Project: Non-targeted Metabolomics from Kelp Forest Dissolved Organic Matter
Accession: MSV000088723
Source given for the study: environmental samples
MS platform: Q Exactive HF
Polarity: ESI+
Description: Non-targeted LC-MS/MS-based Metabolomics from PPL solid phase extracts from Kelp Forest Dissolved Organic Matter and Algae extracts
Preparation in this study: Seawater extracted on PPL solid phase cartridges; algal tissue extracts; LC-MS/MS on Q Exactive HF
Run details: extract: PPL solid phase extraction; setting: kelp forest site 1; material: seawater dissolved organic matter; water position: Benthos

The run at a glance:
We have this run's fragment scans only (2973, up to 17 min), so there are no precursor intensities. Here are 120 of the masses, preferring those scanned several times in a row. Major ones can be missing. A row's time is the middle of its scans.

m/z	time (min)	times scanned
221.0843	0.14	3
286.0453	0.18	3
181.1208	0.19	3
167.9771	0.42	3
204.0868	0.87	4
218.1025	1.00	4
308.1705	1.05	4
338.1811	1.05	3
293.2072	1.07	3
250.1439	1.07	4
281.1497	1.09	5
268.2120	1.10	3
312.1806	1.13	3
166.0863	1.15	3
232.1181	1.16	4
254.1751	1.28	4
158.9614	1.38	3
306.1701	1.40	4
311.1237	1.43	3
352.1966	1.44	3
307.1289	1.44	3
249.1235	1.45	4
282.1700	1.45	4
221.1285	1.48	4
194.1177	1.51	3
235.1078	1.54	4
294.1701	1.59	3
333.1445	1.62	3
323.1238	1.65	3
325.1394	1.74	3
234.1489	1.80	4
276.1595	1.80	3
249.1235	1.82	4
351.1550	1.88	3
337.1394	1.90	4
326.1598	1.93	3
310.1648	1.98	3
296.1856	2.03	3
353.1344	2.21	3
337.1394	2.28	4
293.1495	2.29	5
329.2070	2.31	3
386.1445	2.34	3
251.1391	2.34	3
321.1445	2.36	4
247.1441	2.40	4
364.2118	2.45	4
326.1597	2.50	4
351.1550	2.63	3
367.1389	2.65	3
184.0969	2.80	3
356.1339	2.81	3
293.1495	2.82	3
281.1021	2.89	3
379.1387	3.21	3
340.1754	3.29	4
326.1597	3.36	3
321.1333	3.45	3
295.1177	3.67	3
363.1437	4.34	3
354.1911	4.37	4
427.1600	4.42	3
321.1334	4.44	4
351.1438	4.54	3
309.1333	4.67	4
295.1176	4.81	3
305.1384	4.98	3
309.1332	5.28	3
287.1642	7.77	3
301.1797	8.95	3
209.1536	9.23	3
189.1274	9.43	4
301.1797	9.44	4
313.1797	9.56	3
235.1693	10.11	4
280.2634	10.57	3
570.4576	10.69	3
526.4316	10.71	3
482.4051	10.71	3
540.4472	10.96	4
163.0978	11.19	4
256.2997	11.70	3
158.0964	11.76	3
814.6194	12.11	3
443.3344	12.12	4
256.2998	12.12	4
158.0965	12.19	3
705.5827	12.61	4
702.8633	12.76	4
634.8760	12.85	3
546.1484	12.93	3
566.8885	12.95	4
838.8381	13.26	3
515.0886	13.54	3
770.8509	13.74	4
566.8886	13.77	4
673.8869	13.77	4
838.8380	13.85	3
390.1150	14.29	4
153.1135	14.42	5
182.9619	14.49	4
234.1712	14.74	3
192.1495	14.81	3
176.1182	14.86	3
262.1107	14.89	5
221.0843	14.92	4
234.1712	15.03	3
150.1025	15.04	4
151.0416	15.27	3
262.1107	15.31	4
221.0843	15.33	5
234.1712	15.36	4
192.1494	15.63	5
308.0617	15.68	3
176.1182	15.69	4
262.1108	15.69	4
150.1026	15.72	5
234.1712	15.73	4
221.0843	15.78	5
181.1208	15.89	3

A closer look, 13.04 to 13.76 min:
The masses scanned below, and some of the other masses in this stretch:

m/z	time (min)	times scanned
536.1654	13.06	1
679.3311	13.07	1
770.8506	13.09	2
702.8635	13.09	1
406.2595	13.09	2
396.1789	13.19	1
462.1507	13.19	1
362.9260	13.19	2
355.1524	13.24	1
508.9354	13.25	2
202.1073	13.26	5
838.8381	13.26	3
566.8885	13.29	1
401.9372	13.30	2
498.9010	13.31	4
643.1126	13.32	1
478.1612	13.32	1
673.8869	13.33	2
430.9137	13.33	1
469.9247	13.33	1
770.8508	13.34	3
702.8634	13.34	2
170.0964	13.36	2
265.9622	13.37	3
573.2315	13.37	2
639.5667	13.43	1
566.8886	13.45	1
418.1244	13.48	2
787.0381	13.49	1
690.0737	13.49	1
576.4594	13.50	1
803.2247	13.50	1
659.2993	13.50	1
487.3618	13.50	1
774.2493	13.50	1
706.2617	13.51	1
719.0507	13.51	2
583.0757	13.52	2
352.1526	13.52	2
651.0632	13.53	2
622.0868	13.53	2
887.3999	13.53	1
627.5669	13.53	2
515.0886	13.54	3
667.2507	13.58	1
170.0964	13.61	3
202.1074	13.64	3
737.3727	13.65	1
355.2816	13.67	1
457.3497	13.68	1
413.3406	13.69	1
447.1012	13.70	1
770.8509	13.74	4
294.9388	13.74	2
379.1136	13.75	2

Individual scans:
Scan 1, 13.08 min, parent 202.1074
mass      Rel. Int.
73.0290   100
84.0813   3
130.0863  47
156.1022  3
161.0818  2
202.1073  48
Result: Composition C9H16NO4+; not identified further. Estimated probability 0.99. Likely class: Carboxylic acids and derivatives.
Peaks: 202.1073 C9H16NO4+ (precursor); 130.0863 C6H12NO2+; 73.0290 C3H5O2+

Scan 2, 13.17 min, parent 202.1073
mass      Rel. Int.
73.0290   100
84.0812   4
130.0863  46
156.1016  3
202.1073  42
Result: Composition C9H16NO4+; not identified further. Estimated probability 0.99. Likely class: Carboxylic acids and derivatives.
Peaks: 202.1073 C9H16NO4+ (precursor); 130.0863 C6H12NO2+; 73.0290 C3H5O2+

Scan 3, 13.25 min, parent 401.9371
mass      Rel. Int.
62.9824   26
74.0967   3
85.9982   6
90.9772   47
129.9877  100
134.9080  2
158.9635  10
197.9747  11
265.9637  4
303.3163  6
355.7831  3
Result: Reads as inorganic or metal-containing ion. Estimated probability 0.80.

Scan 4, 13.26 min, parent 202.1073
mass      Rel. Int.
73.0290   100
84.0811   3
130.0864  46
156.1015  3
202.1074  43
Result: Composition C9H16NO4+; not identified further. Estimated probability 0.99. Likely class: Carboxylic acids and derivatives.
Peaks: 202.1074 C9H16NO4+ (precursor); 130.0864 C6H12NO2+; 73.0290 C3H5O2+

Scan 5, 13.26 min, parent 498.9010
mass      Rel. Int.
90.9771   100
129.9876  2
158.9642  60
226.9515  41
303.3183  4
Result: Reads as salt cluster ion. Estimated probability 0.96.

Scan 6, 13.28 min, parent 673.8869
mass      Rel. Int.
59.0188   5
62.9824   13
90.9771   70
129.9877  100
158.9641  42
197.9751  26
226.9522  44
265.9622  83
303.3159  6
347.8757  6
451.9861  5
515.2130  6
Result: Reads as inorganic or metal-containing ion. Estimated probability 0.80.

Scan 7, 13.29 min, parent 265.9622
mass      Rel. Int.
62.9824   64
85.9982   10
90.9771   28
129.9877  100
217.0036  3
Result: Reads as inorganic or metal-containing ion. Estimated probability 0.80.

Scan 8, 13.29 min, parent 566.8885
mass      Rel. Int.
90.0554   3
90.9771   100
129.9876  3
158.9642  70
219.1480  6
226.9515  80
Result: Reads as salt cluster ion. Estimated probability 0.80.

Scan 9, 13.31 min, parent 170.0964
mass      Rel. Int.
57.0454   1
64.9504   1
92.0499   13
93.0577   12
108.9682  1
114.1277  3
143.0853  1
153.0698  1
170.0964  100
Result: Composition C12H12N+; not identified further. Estimated probability 1.00. Likely class: Benzene and substituted derivatives.
Peaks: 170.0964 C12H12N+ (precursor); 153.0698 C12H9+; 143.0853 C11H11+; 93.0577 C6H7N+•; 92.0499 C6H6N+

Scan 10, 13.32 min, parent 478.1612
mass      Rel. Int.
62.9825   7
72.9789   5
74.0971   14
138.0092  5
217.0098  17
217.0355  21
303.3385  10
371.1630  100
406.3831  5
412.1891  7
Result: Ranked ion formulas (unconfirmed): C25H24N3O7+, score 0.17.

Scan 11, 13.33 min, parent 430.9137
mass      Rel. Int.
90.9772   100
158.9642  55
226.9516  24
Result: Reads as salt cluster ion. Estimated probability 0.84.

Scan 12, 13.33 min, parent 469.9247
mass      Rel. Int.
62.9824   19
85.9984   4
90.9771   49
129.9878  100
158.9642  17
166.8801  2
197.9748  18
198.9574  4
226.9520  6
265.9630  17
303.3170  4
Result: Reads as inorganic or metal-containing ion. Estimated probability 0.80.

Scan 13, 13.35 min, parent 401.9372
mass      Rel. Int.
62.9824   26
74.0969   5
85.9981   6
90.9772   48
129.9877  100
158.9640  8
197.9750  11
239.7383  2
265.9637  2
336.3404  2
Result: Reads as inorganic or metal-containing ion. Estimated probability 0.80.

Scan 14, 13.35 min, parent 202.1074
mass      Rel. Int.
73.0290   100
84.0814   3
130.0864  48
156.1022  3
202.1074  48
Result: Composition C9H16NO4+; not identified further. Estimated probability 0.99. Likely class: Carboxylic acids and derivatives.
Peaks: 202.1074 C9H16NO4+ (precursor); 130.0864 C6H12NO2+; 73.0290 C3H5O2+

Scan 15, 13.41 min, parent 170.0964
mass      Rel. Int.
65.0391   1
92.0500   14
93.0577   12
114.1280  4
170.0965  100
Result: Composition C12H12N+; not identified further. Estimated probability 1.00.
Peaks: 170.0965 C12H12N+ (precursor); 93.0577 C6H7N+•; 92.0500 C6H6N+; 65.0391 C5H5+

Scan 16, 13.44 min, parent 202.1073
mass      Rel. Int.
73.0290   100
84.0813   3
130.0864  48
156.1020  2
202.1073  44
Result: Composition C9H16NO4+; not identified further. Estimated probability 0.99. Likely class: Carboxylic acids and derivatives.
Peaks: 202.1073 C9H16NO4+ (precursor); 130.0864 C6H12NO2+; 73.0290 C3H5O2+

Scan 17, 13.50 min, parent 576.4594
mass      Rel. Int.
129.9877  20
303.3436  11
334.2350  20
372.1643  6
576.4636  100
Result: Composition C33H63NNaO5+; not identified further. This ion alone may not settle the call.

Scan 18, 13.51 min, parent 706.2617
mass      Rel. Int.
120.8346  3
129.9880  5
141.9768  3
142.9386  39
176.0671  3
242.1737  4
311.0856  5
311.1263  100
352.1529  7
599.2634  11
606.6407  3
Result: No confident match or formula.

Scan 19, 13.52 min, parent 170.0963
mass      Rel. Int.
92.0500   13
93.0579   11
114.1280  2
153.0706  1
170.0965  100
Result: Composition C12H12N+; not identified further. Estimated probability 1.00.
Peaks: 170.0965 C12H12N+ (precursor); 153.0706 C12H9+; 93.0579 C6H7N+•; 92.0500 C6H6N+

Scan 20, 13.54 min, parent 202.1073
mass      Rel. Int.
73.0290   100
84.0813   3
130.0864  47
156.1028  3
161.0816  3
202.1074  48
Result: Composition C9H16NO4+; not identified further. Estimated probability 0.99.
Peaks: 202.1074 C9H16NO4+ (precursor); 130.0864 C6H12NO2+; 73.0290 C3H5O2+

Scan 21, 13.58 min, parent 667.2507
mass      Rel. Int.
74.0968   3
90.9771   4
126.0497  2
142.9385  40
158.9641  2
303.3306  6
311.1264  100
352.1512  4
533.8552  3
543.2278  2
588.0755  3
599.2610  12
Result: No annotation.

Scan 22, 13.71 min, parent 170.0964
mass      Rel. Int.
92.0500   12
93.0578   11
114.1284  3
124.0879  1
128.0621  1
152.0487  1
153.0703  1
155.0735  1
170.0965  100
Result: Composition C12H12N+; not identified further. Estimated probability 1.00.
Peaks: 170.0965 C12H12N+ (precursor); 153.0703 C12H9+; 93.0578 C6H7N+•; 92.0500 C6H6N+

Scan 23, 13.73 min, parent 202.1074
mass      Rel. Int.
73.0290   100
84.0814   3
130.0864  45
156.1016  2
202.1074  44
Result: Composition C9H16NO4+; not identified further. Estimated probability 0.99. Likely class: Carboxylic acids and derivatives.
Peaks: 202.1074 C9H16NO4+ (precursor); 130.0864 C6H12NO2+; 73.0290 C3H5O2+

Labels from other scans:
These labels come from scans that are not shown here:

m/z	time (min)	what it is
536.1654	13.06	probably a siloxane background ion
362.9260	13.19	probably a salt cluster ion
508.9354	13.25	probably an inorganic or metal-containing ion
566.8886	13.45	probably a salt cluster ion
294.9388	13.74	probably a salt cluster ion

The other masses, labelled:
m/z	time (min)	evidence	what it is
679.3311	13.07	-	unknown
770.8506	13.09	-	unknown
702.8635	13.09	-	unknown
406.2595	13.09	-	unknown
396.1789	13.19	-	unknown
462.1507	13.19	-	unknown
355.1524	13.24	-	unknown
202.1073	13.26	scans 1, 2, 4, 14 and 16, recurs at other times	C9H16NO4+ (perhaps background, or a peak's tail)
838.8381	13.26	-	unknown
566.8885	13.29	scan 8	probably a salt cluster ion
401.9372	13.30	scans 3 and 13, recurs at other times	probably an inorganic or metal-containing ion (perhaps background, or a peak's tail)
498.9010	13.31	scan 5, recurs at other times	probably a salt cluster ion (perhaps background, or a peak's tail)
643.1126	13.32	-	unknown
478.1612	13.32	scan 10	unknown
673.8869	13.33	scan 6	probably an inorganic or metal-containing ion
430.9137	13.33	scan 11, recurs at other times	probably a salt cluster ion (perhaps background, or a peak's tail)
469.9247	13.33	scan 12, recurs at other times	probably an inorganic or metal-containing ion (perhaps background, or a peak's tail)
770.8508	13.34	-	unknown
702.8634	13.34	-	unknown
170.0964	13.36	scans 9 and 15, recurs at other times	C12H12N+ (perhaps background, or a peak's tail)
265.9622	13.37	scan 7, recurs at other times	probably an inorganic or metal-containing ion (perhaps background, or a peak's tail)
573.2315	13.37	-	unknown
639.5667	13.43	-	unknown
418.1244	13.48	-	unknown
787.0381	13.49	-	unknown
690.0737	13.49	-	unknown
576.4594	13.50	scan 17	probably C33H63NNaO5+
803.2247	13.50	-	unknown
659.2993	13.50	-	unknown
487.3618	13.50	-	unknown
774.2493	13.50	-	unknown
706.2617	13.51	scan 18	unknown
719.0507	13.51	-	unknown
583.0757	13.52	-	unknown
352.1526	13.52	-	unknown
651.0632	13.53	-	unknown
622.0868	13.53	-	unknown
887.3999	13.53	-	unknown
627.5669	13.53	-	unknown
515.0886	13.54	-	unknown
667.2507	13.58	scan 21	unknown
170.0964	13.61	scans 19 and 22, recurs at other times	C12H12N+ (perhaps background, or a peak's tail)
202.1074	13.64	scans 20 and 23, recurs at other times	C9H16NO4+ (perhaps background, or a peak's tail)
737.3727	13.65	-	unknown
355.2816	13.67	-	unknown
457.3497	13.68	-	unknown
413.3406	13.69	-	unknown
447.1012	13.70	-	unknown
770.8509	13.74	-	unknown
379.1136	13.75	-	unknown